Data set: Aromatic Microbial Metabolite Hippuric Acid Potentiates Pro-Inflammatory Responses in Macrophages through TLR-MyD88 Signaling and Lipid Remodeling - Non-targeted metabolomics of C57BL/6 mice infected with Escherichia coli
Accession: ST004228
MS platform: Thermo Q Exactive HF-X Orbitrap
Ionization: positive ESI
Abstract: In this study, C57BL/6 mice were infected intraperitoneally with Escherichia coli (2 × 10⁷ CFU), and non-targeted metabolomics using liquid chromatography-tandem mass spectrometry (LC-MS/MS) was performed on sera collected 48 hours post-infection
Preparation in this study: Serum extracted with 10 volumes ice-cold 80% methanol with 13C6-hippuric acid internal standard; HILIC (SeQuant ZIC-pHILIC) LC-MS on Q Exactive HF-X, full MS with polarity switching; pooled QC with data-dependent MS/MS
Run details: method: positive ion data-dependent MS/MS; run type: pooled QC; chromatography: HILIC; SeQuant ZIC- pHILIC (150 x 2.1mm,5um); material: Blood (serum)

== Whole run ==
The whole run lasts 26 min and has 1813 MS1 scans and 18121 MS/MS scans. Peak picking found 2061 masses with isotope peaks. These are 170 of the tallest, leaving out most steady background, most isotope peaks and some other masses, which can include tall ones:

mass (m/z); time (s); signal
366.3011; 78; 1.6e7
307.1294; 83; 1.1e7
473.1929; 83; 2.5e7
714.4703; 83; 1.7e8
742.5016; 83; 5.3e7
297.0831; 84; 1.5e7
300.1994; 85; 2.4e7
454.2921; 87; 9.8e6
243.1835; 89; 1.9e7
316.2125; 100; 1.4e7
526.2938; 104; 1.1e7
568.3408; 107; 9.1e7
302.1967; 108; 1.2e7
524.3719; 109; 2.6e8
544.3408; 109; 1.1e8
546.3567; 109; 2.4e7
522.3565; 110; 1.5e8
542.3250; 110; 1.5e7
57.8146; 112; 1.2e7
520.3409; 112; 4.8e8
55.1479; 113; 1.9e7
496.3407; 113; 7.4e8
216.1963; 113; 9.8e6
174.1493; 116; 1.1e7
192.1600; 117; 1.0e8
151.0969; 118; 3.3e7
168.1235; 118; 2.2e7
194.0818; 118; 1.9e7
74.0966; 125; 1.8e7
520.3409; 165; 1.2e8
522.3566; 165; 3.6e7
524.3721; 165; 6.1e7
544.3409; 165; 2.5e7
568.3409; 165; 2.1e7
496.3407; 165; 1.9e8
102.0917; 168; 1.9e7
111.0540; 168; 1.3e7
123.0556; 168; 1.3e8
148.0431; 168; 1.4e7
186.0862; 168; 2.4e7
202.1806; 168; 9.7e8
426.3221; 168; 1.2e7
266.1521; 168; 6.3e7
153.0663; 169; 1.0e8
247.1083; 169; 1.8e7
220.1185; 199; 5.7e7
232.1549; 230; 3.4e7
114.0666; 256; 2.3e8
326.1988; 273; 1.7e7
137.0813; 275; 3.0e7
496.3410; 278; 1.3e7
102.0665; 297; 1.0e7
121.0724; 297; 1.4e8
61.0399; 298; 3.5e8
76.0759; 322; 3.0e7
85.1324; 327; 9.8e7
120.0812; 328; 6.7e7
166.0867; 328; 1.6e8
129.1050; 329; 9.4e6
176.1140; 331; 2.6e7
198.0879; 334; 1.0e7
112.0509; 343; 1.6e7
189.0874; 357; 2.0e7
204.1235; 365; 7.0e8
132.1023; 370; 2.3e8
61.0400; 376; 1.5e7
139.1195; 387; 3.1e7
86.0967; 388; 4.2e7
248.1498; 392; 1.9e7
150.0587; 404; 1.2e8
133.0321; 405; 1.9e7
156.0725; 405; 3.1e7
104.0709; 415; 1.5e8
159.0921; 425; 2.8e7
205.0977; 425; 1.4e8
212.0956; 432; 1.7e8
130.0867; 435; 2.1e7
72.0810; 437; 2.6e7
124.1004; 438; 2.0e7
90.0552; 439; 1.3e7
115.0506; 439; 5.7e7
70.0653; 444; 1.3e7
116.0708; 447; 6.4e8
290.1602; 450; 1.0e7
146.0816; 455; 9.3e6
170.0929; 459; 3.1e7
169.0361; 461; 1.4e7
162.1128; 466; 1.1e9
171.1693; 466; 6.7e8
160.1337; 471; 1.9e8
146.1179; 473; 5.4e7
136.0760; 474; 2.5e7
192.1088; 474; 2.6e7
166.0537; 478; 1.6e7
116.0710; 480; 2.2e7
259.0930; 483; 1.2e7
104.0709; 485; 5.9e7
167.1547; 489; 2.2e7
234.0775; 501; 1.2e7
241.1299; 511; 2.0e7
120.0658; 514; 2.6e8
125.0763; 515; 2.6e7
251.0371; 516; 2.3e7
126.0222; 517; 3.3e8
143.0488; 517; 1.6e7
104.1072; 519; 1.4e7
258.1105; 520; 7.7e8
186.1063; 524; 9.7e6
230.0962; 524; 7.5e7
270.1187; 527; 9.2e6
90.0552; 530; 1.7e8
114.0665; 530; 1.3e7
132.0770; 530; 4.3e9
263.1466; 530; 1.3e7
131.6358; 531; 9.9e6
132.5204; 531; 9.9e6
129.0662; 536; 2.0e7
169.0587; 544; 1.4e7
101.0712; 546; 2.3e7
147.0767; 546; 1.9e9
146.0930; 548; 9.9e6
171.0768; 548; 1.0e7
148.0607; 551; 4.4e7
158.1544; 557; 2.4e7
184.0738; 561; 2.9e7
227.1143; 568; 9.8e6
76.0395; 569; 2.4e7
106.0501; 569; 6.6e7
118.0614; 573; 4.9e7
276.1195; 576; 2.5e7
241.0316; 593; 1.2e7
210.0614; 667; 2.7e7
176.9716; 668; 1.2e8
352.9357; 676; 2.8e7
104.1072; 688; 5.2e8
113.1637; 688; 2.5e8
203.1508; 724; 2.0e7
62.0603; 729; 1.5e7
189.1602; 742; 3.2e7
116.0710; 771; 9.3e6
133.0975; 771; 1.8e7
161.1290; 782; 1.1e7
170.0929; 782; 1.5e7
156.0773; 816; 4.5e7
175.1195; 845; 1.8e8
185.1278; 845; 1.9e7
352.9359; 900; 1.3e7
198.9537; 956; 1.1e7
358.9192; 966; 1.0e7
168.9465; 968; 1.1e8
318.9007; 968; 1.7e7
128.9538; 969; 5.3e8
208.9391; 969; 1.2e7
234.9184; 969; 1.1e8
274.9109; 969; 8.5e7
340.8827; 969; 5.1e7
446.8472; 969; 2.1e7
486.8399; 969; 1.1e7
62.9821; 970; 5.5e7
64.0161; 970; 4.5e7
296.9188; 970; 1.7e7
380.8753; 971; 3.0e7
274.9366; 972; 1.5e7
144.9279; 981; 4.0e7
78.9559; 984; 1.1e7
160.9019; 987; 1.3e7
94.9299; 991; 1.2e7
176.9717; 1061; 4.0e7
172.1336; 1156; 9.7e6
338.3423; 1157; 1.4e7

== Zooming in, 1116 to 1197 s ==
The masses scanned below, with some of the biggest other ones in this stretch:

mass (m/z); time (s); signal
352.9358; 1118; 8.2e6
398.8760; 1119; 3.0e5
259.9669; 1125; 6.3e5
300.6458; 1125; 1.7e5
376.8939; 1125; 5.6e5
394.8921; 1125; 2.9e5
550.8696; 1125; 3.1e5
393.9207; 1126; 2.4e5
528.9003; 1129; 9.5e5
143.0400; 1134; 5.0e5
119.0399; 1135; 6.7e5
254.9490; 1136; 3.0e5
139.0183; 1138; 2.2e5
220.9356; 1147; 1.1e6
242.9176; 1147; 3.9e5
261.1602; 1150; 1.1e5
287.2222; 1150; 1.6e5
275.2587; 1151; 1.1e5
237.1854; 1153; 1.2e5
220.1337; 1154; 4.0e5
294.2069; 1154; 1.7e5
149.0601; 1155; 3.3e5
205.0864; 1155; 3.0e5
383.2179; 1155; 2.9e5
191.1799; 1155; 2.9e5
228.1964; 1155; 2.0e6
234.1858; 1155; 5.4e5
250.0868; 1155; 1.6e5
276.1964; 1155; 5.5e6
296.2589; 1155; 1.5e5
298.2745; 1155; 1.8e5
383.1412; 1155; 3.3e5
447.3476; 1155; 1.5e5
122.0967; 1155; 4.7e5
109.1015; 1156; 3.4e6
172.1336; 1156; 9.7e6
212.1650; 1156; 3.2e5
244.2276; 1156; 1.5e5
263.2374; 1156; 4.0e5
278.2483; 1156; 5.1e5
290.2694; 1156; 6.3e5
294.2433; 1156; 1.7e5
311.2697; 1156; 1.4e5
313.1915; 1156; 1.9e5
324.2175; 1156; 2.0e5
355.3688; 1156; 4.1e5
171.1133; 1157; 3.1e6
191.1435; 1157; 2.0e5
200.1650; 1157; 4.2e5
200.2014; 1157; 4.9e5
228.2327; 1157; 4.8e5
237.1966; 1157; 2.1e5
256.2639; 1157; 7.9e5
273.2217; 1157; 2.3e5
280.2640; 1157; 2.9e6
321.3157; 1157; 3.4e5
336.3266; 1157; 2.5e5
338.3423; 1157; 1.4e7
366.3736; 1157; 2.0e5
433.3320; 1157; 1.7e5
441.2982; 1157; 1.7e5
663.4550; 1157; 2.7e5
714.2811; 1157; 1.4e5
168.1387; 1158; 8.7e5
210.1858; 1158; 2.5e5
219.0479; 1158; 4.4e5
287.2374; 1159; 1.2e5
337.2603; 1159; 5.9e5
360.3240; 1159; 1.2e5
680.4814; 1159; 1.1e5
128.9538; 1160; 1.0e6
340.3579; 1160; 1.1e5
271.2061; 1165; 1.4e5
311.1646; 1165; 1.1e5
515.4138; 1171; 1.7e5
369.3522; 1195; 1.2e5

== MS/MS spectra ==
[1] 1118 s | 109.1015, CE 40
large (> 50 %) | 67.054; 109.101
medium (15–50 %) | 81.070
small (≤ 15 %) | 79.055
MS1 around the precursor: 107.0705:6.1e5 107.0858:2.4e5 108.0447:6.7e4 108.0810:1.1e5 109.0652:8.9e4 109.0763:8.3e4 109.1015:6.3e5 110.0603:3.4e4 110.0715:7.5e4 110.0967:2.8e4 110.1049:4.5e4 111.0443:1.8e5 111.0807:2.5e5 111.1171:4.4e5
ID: Ion formula C8H13+; adduct and structure open. Estimated probability 1.00.
Fragment ions:
- 67.054 = C5H7+ loss of C3H6
- 79.055 = C6H7+ loss of C2H6
- 81.070 = C6H9+ loss of C2H4
- 109.101 = C8H13+ precursor

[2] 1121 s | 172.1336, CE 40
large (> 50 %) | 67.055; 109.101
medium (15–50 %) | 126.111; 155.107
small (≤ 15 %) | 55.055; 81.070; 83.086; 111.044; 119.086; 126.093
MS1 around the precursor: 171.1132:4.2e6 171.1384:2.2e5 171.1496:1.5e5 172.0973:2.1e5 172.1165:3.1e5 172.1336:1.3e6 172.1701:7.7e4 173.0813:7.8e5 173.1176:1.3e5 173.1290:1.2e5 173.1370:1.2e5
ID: Ion formula C9H18NO2+; adduct and structure open. Estimated probability 1.00.
Fragment ions:
- 55.055 = C4H7+ loss of C5H11NO2
- 67.055 = C5H7+ loss of C4H11NO2
- 81.070 = C6H9+ loss of C3H9NO2
- 83.086 = C6H11+ loss of C3H7NO2
- 109.101 = C8H13+ loss of CH5NO2
- 119.086 = C9H11+ loss of 2 H2O + NH3
- 155.107 = C9H15O2+ loss of NH3

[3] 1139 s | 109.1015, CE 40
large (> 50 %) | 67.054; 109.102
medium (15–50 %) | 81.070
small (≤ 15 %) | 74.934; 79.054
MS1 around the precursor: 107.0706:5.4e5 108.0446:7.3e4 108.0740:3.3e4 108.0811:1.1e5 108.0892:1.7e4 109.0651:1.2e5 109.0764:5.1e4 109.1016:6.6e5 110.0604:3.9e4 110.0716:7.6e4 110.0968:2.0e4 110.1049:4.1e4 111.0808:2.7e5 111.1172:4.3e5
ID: Ion formula C8H13+; adduct and structure open. Estimated probability 1.00.
Fragment ions:
- 67.054 = C5H7+ loss of C3H6
- 79.054 = C6H7+ loss of C2H6
- 81.070 = C6H9+ loss of C2H4
- 109.102 = C8H13+ precursor

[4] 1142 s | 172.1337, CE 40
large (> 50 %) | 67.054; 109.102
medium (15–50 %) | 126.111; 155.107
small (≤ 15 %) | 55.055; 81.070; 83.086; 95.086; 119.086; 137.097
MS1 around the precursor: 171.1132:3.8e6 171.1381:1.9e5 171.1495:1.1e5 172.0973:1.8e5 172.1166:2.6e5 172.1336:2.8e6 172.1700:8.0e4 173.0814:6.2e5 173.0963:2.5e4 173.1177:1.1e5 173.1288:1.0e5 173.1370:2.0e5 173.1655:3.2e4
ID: Ion formula C9H18NO2+; adduct and structure open. Estimated probability 1.00.
Fragment ions:
- 55.055 = C4H7+ loss of C5H11NO2
- 67.054 = C5H7+ loss of C4H11NO2
- 81.070 = C6H9+ loss of C3H9NO2
- 83.086 = C6H11+ loss of C3H7NO2
- 95.086 = C7H11+ loss of C2H7NO2
- 109.102 = C8H13+ loss of CH5NO2
- 119.086 = C9H11+ loss of 2 H2O + NH3
- 137.097 = C9H13O+ loss of H2O + NH3
- 155.107 = C9H15O2+ loss of NH3

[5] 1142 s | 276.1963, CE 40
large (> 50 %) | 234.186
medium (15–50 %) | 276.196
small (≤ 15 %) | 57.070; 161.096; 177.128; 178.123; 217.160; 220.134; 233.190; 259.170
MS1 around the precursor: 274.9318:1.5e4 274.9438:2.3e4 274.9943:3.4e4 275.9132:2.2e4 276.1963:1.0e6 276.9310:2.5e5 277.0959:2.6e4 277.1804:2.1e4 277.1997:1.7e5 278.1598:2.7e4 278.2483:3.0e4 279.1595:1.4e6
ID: Ion formula C17H26NO2+; adduct and structure open. Estimated probability 0.93.
Fragment ions:
- 57.070 = C4H9+
- 161.096 = C11H13O+ loss of C6H13NO
- 177.128 = C12H17O+ loss of C5H9NO
- 178.123 = C11H16NO+ loss of C6H10O
- 217.160 = C15H21O+ loss of C2H5NO
- 233.190 = C16H25O+ loss of HNCO
- 234.186 = C15H24NO+ loss of C2H2O
- 276.196 = C17H26NO2+ precursor

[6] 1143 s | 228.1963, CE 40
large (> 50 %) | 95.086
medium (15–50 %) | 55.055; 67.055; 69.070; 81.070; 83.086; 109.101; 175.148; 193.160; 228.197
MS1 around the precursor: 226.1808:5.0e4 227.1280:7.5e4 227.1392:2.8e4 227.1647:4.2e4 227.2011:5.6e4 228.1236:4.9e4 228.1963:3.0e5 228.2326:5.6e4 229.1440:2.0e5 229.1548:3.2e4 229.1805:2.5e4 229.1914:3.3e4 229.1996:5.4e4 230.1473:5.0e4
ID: Ion formula C13H26NO2+; adduct and structure open. Estimated probability 1.00.
Fragment ions:
- 55.055 = C4H7+ loss of C9H19NO2
- 67.055 = C5H7+ loss of C8H19NO2
- 69.070 = C5H9+ loss of C8H17NO2
- 81.070 = C6H9+ loss of C7H17NO2
- 83.086 = C6H11+ loss of C7H15NO2
- 95.086 = C7H11+ loss of C6H15NO2
- 109.101 = C8H13+ loss of C5H13NO2
- 175.148 = C13H19+ loss of 2 H2O + NH3
- 228.197 = C13H26NO2+ precursor

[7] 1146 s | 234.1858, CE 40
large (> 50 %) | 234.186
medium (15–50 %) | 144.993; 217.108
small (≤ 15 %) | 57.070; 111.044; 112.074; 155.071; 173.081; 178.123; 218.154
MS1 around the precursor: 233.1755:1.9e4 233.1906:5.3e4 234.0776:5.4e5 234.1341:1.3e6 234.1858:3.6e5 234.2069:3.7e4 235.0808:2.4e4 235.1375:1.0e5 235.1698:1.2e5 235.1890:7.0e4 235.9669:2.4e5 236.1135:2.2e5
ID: Comes out with scan 5, whose fragments include this mass, so it may be a piece broken off in the ion source. Going by this scan only: Best ion formula, uncertain: C15H24NO+. May be an in-source fragment. The spectrum may be mixed.

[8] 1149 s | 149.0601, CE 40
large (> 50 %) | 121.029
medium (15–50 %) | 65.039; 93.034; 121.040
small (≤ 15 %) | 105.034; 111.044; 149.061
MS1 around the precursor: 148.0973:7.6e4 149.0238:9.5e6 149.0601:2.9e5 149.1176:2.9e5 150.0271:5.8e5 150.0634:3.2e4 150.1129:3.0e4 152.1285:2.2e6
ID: Ion formula C9H9O2+; adduct and structure open. Estimated probability 1.00.
Chance of each structure for C9H10O3 [M+H-H2O]+:
- Ethyl salicylate, CCOC(=O)c1ccccc1O (0.23)
- 2-Ethoxybenzoic acid, CCOc1ccccc1C(=O)O (0.03)
- something else (0.74)
Fragment ions:
- 65.039 = C5H5+ loss of C4H4O2
- 93.034 = C6H5O+ loss of C3H4O
- 105.034 = C7H5O+ loss of C2H4O
- 111.044 = C6H7O2+ loss of C3H2
- 121.029 = C7H5O2+ loss of C2H4
- 149.061 = C9H9O2+ precursor

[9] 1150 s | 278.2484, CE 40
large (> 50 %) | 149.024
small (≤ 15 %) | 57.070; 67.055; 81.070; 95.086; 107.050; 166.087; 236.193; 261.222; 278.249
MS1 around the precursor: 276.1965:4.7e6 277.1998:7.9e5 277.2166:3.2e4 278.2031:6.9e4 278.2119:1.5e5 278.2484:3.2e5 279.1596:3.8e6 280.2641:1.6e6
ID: Best ion formula, uncertain: C18H32NO+. Some main peaks are unassigned, so the spectrum may be mixed.

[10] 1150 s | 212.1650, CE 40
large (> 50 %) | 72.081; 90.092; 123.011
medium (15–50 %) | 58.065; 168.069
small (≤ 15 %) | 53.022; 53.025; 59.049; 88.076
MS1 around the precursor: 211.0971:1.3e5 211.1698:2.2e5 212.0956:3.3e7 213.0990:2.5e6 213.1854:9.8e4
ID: Best ion formula, uncertain: C12H22NO2+. Estimated probability 0.78. The spectrum may be mixed.
Fragment ions:
- 58.065 = C3H8N+ loss of C9H14O2
- 59.049 = C3H7O+ loss of C9H15NO
- 72.081 = C4H10N+ loss of C8H12O2
- 88.076 = C4H10NO+ loss of C8H12O
- 90.092 = C4H12NO+ loss of C8H10O

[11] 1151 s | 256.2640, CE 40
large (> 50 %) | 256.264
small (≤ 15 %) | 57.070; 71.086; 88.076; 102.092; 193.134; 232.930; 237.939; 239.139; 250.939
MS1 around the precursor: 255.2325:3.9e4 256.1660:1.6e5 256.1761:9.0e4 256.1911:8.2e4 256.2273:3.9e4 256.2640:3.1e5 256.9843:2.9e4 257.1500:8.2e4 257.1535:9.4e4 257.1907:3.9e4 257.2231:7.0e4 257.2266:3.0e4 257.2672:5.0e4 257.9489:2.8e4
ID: Ion formula C16H34NO+; adduct and structure open. The spectrum may be mixed.

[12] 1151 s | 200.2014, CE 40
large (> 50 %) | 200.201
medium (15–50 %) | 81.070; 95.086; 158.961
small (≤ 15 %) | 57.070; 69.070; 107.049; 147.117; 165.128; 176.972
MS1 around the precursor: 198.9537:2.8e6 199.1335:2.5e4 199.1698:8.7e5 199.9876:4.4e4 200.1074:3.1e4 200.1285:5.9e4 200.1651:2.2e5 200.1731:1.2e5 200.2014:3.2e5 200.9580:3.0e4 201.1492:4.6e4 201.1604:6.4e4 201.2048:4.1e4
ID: Ion C12H26NO+, likely [M+H]+ of C12H25NO; structure open. The spectrum may be mixed.

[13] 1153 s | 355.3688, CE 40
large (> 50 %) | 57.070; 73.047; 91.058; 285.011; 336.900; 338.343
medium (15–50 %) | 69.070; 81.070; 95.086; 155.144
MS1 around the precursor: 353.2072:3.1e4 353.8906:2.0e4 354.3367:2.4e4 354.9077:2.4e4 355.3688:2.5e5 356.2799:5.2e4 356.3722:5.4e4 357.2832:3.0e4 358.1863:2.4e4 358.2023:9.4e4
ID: Best ion formula, uncertain: C22H47N2O+.

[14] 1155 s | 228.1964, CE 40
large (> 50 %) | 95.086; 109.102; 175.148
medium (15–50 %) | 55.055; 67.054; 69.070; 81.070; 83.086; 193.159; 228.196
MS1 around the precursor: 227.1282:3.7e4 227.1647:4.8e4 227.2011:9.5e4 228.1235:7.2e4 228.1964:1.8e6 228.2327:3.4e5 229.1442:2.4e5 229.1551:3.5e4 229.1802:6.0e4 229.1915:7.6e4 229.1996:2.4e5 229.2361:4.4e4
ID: Ion formula C13H26NO2+; adduct and structure open. Estimated probability 1.00. Class: Fatty Acyls.
Fragment ions:
- 55.055 = C4H7+ loss of C9H19NO2
- 67.054 = C5H7+ loss of C8H19NO2
- 69.070 = C5H9+ loss of C8H17NO2
- 81.070 = C6H9+ loss of C7H17NO2
- 83.086 = C6H11+ loss of C7H15NO2
- 95.086 = C7H11+ loss of C6H15NO2
- 109.102 = C8H13+ loss of C5H13NO2
- 175.148 = C13H19+ loss of 2 H2O + NH3
- 193.159 = C13H21O+ loss of H2O + NH3
- 228.196 = C13H26NO2+ precursor

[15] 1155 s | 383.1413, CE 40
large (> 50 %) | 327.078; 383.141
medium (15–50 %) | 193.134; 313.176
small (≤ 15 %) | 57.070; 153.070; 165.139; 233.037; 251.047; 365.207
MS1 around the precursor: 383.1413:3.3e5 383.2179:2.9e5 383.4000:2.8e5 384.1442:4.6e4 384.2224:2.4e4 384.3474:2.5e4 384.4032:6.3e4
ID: Ion C22H24O4P+, likely [M+H]+ of C22H23O4P; structure open. Estimated probability 0.89. The spectrum may be mixed.
Chance of each structure for C22H23O4P [M+H]+:
- (2-tert-butylphenyl) diphenyl phosphate, CC(C)(C)c1ccccc1OP(=O)(Oc1ccccc1)Oc1ccccc1 (0.30)
- (4-tert-butylphenyl) diphenyl phosphate, CC(C)(C)c1ccc(OP(=O)(Oc2ccccc2)Oc2ccccc2)cc1 (0.22)
- something else (0.48)
Fragment ions:
- 57.070 = C4H9+
- 153.070 = C12H9+
- 233.037 = C12H10O3P+ loss of C10H14O
- 251.047 = C12H12O4P+ loss of C10H12
- 327.078 = C18H16O4P+ loss of C4H8
- 383.141 = C22H24O4P+ precursor

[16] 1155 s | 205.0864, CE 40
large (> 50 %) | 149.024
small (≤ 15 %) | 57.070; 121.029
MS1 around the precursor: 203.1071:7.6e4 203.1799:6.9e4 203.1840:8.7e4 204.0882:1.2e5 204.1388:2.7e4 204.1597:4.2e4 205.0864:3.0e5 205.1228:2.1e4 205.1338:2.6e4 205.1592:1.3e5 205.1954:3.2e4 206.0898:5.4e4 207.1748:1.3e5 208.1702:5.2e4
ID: Ion formula C12H13O3+; adduct and structure open. Estimated probability 1.00.
Fragment ions:
- 57.070 = C4H9+ loss of C8H4O3
- 121.029 = C7H5O2+ loss of C5H8O
- 149.024 = C8H5O3+ loss of C4H8

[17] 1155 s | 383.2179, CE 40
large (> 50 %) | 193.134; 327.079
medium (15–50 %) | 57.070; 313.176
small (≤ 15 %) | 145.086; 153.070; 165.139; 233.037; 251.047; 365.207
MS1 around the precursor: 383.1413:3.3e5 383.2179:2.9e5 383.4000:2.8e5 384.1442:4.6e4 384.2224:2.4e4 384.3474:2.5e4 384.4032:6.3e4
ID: By mass alone: 165.139 C10H17N2+, 145.086 C7H13O3+, 57.070 C4H9+. The spectrum may be mixed.

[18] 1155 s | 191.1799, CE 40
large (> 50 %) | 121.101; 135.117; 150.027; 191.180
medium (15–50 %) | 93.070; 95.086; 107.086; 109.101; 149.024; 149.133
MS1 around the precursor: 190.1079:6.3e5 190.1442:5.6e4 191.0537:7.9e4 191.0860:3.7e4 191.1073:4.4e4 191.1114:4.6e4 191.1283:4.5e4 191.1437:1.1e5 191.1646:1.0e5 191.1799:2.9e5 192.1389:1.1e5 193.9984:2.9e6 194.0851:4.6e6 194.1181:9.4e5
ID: Ion formula C14H23+; adduct and structure open. Estimated probability 0.94. The spectrum may be mixed.
Fragment ions:
- 93.070 = C7H9+ loss of C7H14
- 95.086 = C7H11+ loss of C7H12
- 107.086 = C8H11+ loss of C6H12
- 109.101 = C8H13+ loss of C6H10
- 121.101 = C9H13+ loss of C5H10
- 135.117 = C10H15+ loss of C4H8
- 149.133 = C11H17+ loss of C3H6
- 191.180 = C14H23+ precursor

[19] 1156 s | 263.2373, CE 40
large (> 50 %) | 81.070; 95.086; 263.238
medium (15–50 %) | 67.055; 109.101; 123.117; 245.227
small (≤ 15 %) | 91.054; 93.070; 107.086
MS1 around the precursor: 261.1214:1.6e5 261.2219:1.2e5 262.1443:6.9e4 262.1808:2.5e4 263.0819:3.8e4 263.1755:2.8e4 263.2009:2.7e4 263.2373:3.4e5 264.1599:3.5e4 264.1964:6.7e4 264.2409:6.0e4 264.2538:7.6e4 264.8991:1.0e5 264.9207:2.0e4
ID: Ion formula C18H31O+; adduct and structure open. Estimated probability 1.00. Class: Fatty Acyls.
Fragment ions:
- 67.055 = C5H7+ loss of C13H24O
- 81.070 = C6H9+ loss of C12H22O
- 91.054 = C7H7+ loss of C11H24O
- 93.070 = C7H9+ loss of C11H22O
- 95.086 = C7H11+ loss of C11H20O
- 107.086 = C8H11+ loss of C10H20O
- 109.101 = C8H13+ loss of C10H18O
- 123.117 = C9H15+ loss of C9H16O
- 245.227 = C18H29+ loss of H2O
- 263.238 = C18H31O+ precursor

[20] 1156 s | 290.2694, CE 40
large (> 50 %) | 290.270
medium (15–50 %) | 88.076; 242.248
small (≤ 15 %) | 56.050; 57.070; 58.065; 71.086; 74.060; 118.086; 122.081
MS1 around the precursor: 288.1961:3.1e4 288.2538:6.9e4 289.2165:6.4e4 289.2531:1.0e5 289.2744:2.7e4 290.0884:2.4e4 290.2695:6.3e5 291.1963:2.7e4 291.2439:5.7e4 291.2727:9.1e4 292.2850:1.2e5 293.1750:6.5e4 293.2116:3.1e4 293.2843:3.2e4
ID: Ion C16H36NO3+, likely [M+H]+ of C16H35NO3; structure open. Estimated probability 0.89.
Chance of each structure for C16H35NO3 [M+H]+:
- N,N-bis(2-hydroxyethyl)dodecan-1-amine oxide, CCCCCCCCCCCC[N+]([O-])(CCO)CCO (0.49)
- something else (0.51)
Fragment ions:
- 56.050 = C3H6N+
- 57.070 = C4H9+
- 58.065 = C3H8N+
- 71.086 = C5H11+
- 74.060 = C3H8NO+
- 88.076 = C4H10NO+
- 118.086 = C5H12NO2+ loss of C11H24O
- 122.081 = C4H12NO3+ loss of C12H24
- 242.248 = C15H32NO+ loss of CH4O2
- 290.270 = C16H36NO3+ precursor

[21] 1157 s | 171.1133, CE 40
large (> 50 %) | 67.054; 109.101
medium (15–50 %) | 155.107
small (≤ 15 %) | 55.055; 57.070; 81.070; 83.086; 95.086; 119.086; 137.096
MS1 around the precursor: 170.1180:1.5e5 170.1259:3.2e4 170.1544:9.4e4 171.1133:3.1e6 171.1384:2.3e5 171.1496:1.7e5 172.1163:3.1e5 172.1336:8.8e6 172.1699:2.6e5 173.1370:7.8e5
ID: Ion formula C8H15N2O2+; adduct and structure open.

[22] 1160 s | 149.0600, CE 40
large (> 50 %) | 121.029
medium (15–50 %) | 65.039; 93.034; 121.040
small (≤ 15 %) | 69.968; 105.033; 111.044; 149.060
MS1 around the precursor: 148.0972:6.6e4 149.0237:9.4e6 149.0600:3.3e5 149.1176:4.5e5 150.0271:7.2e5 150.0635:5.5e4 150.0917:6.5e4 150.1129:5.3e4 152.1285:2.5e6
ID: Ion formula C9H9O2+; adduct and structure open. Estimated probability 1.00.
Chance of each structure for C9H10O3 [M+H-H2O]+:
- Ethyl salicylate, CCOC(=O)c1ccccc1O (0.23)
- 2-Ethoxybenzoic acid, CCOc1ccccc1C(=O)O (0.03)
- something else (0.74)
Fragment ions:
- 65.039 = C5H5+ loss of C4H4O2
- 93.034 = C6H5O+ loss of C3H4O
- 105.033 = C7H5O+ loss of C2H4O
- 111.044 = C6H7O2+ loss of C3H2
- 121.029 = C7H5O2+ loss of C2H4
- 149.060 = C9H9O2+ precursor

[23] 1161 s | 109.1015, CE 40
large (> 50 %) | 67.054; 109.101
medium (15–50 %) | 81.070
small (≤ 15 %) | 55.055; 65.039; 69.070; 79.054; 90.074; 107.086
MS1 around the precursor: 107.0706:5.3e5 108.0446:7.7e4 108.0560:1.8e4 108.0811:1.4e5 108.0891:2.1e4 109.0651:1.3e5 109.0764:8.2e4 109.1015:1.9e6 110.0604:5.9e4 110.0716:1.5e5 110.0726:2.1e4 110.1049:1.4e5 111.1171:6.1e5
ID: This mass peaks at the same time as that of scan 4, whose fragments include this mass, so it may be a piece broken off in the ion source. From this scan alone: Ion formula C8H13+; adduct and structure open. Estimated probability 1.00.
Fragment ions:
- 55.055 = C4H7+ loss of C4H6
- 65.039 = C5H5+ loss of C3H8
- 67.054 = C5H7+ loss of C3H6
- 79.054 = C6H7+ loss of C2H6
- 81.070 = C6H9+ loss of C2H4
- 109.101 = C8H13+ precursor

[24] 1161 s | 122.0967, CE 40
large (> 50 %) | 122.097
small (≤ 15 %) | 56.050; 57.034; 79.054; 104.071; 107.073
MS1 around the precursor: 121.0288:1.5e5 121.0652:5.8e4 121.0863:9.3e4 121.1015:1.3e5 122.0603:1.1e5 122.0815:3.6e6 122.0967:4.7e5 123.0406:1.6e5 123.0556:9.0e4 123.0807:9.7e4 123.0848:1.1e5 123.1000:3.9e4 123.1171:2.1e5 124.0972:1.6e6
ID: Ion formula C8H12N+; adduct and structure open. The spectrum may be mixed.

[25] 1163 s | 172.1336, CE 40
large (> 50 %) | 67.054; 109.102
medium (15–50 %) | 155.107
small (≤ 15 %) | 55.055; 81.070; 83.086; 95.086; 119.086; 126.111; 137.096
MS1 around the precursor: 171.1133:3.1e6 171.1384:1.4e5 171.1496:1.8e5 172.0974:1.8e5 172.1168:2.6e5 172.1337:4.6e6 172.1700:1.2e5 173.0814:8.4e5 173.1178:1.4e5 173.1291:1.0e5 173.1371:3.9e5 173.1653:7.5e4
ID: Ion formula C9H18NO2+; adduct and structure open. Estimated probability 1.00.
Fragment ions:
- 55.055 = C4H7+ loss of C5H11NO2
- 67.054 = C5H7+ loss of C4H11NO2
- 81.070 = C6H9+ loss of C3H9NO2
- 83.086 = C6H11+ loss of C3H7NO2
- 95.086 = C7H11+ loss of C2H7NO2
- 109.102 = C8H13+ loss of CH5NO2
- 119.086 = C9H11+ loss of 2 H2O + NH3
- 137.096 = C9H13O+ loss of H2O + NH3
- 155.107 = C9H15O2+ loss of NH3

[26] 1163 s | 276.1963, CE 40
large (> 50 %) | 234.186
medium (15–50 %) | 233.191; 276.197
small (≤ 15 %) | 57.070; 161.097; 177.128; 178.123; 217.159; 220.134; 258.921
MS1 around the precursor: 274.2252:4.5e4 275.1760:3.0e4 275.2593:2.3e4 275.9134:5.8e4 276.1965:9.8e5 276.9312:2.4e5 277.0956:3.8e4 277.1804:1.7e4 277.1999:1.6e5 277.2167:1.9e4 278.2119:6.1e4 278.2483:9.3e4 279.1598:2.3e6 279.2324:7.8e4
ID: Ion formula C17H26NO2+; adduct and structure open. Estimated probability 0.93.
Fragment ions:
- 57.070 = C4H9+
- 161.097 = C11H13O+ loss of C6H13NO
- 177.128 = C12H17O+ loss of C5H9NO
- 178.123 = C11H16NO+ loss of C6H10O
- 217.159 = C15H21O+ loss of C2H5NO
- 233.191 = C16H25O+ loss of HNCO
- 234.186 = C15H24NO+ loss of C2H2O
- 276.197 = C17H26NO2+ precursor

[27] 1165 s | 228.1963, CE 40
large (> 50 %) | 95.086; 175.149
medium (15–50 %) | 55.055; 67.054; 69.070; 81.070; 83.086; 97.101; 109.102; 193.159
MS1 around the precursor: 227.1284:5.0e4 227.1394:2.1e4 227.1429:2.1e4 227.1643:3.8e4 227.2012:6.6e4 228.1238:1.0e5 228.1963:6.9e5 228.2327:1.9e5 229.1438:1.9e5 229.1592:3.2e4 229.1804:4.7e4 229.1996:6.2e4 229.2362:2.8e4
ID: Ion formula C13H26NO2+; adduct and structure open. Estimated probability 1.00.
Fragment ions:
- 55.055 = C4H7+ loss of C9H19NO2
- 67.054 = C5H7+ loss of C8H19NO2
- 69.070 = C5H9+ loss of C8H17NO2
- 81.070 = C6H9+ loss of C7H17NO2
- 83.086 = C6H11+ loss of C7H15NO2
- 95.086 = C7H11+ loss of C6H15NO2
- 97.101 = C7H13+ loss of C6H13NO2
- 109.102 = C8H13+ loss of C5H13NO2
- 175.149 = C13H19+ loss of 2 H2O + NH3
- 193.159 = C13H21O+ loss of H2O + NH3

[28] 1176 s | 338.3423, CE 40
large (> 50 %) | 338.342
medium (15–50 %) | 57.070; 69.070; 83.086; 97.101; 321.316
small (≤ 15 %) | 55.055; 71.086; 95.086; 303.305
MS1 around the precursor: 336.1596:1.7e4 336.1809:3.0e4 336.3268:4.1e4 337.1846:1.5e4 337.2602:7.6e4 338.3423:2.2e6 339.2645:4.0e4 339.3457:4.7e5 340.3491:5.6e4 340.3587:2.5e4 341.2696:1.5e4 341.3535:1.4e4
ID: This mass peaks at the same time as that of scan 13, and the two masses fit one molecule, C22H43NO, as [M+NH4]+ there and [M+H]+ here. [M+H]+ of FA 22:1 amide, C22H43NO; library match, given at the level the spectrum supports.
Fragment ions:
- 55.055 = C4H7+
- 57.070 = C4H9+
- 69.070 = C5H9+
- 71.086 = C5H11+
- 83.086 = C6H11+
- 95.086 = C7H11+
- 97.101 = C7H13+
- 303.305 = C22H39+ loss of H2O + NH3
- 321.316 = C22H41O+ loss of NH3
- 338.342 = C22H44NO+ precursor

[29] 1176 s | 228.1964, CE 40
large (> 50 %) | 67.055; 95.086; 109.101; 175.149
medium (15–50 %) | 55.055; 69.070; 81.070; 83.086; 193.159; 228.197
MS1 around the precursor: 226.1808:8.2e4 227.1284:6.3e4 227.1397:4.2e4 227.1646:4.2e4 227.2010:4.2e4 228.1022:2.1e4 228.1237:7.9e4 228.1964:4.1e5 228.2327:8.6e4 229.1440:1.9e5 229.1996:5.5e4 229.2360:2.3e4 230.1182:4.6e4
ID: Ion formula C13H26NO2+; adduct and structure open. Estimated probability 1.00.
Fragment ions:
- 55.055 = C4H7+ loss of C9H19NO2
- 67.055 = C5H7+ loss of C8H19NO2
- 69.070 = C5H9+ loss of C8H17NO2
- 81.070 = C6H9+ loss of C7H17NO2
- 83.086 = C6H11+ loss of C7H15NO2
- 95.086 = C7H11+ loss of C6H15NO2
- 109.101 = C8H13+ loss of C5H13NO2
- 175.149 = C13H19+ loss of 2 H2O + NH3
- 193.159 = C13H21O+ loss of H2O + NH3
- 228.197 = C13H26NO2+ precursor

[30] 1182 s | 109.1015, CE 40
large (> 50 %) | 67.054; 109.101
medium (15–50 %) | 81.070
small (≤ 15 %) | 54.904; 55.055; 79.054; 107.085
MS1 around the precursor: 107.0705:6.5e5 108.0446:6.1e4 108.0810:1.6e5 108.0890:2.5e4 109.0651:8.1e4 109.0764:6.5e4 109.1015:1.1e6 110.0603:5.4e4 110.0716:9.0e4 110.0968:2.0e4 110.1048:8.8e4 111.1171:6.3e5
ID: This mass peaks at the same time as that of scan 4, whose fragments include this mass, so it may be a piece broken off in the ion source. Going by this scan only: Ion formula C8H13+; adduct and structure open. Estimated probability 1.00.
Fragment ions:
- 55.055 = C4H7+ loss of C4H6
- 67.054 = C5H7+ loss of C3H6
- 79.054 = C6H7+ loss of C2H6
- 81.070 = C6H9+ loss of C2H4
- 109.101 = C8H13+ precursor

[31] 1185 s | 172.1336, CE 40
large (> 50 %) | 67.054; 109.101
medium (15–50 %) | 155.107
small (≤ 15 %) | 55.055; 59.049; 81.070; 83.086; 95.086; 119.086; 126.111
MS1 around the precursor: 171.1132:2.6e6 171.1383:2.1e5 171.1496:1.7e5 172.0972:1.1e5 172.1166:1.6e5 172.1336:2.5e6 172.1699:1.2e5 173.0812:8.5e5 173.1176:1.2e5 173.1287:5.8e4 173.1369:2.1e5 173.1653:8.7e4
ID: Ion formula C9H18NO2+; adduct and structure open. Estimated probability 1.00.
Fragment ions:
- 55.055 = C4H7+ loss of C5H11NO2
- 59.049 = C3H7O+ loss of C6H11NO
- 67.054 = C5H7+ loss of C4H11NO2
- 81.070 = C6H9+ loss of C3H9NO2
- 83.086 = C6H11+ loss of C3H7NO2
- 95.086 = C7H11+ loss of C2H7NO2
- 109.101 = C8H13+ loss of CH5NO2
- 119.086 = C9H11+ loss of 2 H2O + NH3
- 155.107 = C9H15O2+ loss of NH3

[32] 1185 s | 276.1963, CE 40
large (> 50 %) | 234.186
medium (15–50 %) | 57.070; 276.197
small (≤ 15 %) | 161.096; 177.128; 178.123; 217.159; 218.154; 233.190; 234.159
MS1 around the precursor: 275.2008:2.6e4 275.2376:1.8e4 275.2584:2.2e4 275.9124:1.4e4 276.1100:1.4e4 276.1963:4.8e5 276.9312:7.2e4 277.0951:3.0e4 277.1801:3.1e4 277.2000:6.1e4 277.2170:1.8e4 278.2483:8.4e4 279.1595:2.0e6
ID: Ion formula C17H26NO2+; adduct and structure open. Estimated probability 0.93.
Chance of each structure for C17H25NO2 [M+H]+:
- CC(C)(C)c1cc(C2CC(=O)N2)cc(C(C)(C)C)c1O (in silico) (0.10)
- 3-(3,5-ditert-butyl-2-hydroxyphenyl)prop-2-enamide, CC(C)(C)c1cc(C=CC(N)=O)c(O)c(C(C)(C)C)c1 (0.03)
- something else (0.87)
Fragment ions:
- 57.070 = C4H9+
- 161.096 = C11H13O+ loss of C6H13NO
- 177.128 = C12H17O+ loss of C5H9NO
- 178.123 = C11H16NO+ loss of C6H10O
- 217.159 = C15H21O+ loss of C2H5NO
- 218.154 = C14H20NO+ loss of C3H6O
- 233.190 = C16H25O+ loss of HNCO
- 234.186 = C15H24NO+ loss of C2H2O
- 276.197 = C17H26NO2+ precursor

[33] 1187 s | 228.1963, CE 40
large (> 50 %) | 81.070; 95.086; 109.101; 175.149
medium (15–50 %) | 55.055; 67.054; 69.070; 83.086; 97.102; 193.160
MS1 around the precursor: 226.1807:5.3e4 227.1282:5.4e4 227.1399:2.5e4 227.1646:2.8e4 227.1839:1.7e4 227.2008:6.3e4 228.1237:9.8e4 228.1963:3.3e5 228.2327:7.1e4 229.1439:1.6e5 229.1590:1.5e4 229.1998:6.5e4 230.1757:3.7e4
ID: Ion formula C13H26NO2+; adduct and structure open. Estimated probability 1.00.
Fragment ions:
- 55.055 = C4H7+ loss of C9H19NO2
- 67.054 = C5H7+ loss of C8H19NO2
- 69.070 = C5H9+ loss of C8H17NO2
- 81.070 = C6H9+ loss of C7H17NO2
- 83.086 = C6H11+ loss of C7H15NO2
- 95.086 = C7H11+ loss of C6H15NO2
- 97.102 = C7H13+ loss of C6H13NO2
- 109.101 = C8H13+ loss of C5H13NO2
- 175.149 = C13H19+ loss of 2 H2O + NH3
- 193.160 = C13H21O+ loss of H2O + NH3

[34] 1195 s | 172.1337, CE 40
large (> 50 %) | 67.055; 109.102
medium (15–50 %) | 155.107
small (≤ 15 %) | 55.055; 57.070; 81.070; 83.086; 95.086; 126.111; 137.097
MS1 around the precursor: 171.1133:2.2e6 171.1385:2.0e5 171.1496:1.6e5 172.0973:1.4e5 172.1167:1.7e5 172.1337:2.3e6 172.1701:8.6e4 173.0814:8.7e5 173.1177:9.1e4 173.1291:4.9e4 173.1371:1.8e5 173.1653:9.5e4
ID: Ion formula C9H18NO2+; adduct and structure open. Estimated probability 1.00.
Fragment ions:
- 55.055 = C4H7+ loss of C5H11NO2
- 57.070 = C4H9+ loss of C5H9NO2
- 67.055 = C5H7+ loss of C4H11NO2
- 81.070 = C6H9+ loss of C3H9NO2
- 83.086 = C6H11+ loss of C3H7NO2
- 95.086 = C7H11+ loss of C2H7NO2
- 109.102 = C8H13+ loss of CH5NO2
- 137.097 = C9H13O+ loss of H2O + NH3
- 155.107 = C9H15O2+ loss of NH3

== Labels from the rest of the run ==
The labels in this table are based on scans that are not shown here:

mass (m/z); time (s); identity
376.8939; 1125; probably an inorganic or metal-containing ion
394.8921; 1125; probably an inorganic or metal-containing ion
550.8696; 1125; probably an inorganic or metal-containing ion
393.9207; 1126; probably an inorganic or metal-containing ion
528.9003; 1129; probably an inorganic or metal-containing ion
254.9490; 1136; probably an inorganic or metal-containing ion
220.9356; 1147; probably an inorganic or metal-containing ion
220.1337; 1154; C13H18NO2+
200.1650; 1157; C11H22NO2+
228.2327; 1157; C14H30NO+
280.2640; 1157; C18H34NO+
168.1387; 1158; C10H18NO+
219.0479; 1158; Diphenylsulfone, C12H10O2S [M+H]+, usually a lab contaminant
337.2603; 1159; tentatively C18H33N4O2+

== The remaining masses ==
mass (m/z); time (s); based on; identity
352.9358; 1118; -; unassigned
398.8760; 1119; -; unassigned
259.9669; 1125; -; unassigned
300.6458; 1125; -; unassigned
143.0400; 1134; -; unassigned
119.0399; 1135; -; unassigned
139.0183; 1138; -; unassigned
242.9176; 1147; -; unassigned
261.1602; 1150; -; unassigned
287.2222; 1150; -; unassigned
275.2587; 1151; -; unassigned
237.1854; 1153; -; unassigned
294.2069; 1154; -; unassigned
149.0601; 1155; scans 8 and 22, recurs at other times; C9H9O2+ (perhaps background, or a peak's tail)
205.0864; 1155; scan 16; C12H13O3+
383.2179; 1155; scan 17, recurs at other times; unassigned (perhaps background, or a peak's tail)
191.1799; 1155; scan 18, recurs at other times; C14H23+ (the spectrum may be mixed) (perhaps background, or a peak's tail)
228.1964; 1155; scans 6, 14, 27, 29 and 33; C13H26NO2+
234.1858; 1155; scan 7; tentatively C15H24NO+ (the spectrum may be mixed)
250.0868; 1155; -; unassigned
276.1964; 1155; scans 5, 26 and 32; C17H26NO2+
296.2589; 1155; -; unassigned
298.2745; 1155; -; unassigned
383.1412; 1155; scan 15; probably C22H23O4P [M+H]+ (the spectrum may be mixed)
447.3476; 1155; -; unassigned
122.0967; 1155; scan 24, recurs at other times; probably C8H12N+ (the spectrum may be mixed) (perhaps background, or a peak's tail)
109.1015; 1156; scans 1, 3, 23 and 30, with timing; C8H13+, probably an in-source fragment of the molecule that gives 228.1964 (C13H26NO2+)
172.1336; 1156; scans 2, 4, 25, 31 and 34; C9H18NO2+
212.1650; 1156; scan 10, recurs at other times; tentatively C12H22NO2+ (the spectrum may be mixed) (perhaps background, or a peak's tail)
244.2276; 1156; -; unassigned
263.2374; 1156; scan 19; C18H31O+
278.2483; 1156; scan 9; tentatively C18H32NO+ (the spectrum may be mixed)
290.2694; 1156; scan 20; probably C16H35NO3 [M+H]+
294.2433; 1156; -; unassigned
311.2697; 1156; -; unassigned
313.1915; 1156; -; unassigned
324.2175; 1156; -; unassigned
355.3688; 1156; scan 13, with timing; probably [M+NH4]+ of the molecule that gives 338.3423 (putatively FA 22:1 amide), usually a lab contaminant
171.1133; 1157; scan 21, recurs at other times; probably C8H15N2O2+ (perhaps background, or a peak's tail)
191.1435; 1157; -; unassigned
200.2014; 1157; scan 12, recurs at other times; probably C12H25NO [M+H]+ (the spectrum may be mixed) (perhaps background, or a peak's tail)
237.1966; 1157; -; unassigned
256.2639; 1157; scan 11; probably C16H34NO+ (the spectrum may be mixed)
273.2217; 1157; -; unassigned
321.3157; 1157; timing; probably [M+H-NH3]+ of the molecule that gives 338.3423 (putatively FA 22:1 amide), usually a lab contaminant
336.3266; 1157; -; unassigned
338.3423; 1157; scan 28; putatively FA 22:1 amide, C22H43NO [M+H]+, usually a lab contaminant
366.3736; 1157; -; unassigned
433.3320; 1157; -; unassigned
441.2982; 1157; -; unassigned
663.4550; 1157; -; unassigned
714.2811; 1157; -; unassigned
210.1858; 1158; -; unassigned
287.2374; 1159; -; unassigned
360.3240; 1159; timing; probably [M+Na]+ of the molecule that gives 338.3423 (putatively FA 22:1 amide), usually a lab contaminant
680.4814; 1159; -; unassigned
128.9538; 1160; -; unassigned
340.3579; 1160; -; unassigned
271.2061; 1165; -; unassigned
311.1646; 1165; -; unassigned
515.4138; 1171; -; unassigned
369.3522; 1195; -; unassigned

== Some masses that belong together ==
- At 1157 s, 4 masses probably come from one molecule, putatively FA 22:1 amide (C22H43NO), usually a lab contaminant: 338.3423 [M+H]+, 360.3240 [M+Na]+, 355.3688 [M+NH4]+ and 321.3157 [M+H-NH3]+.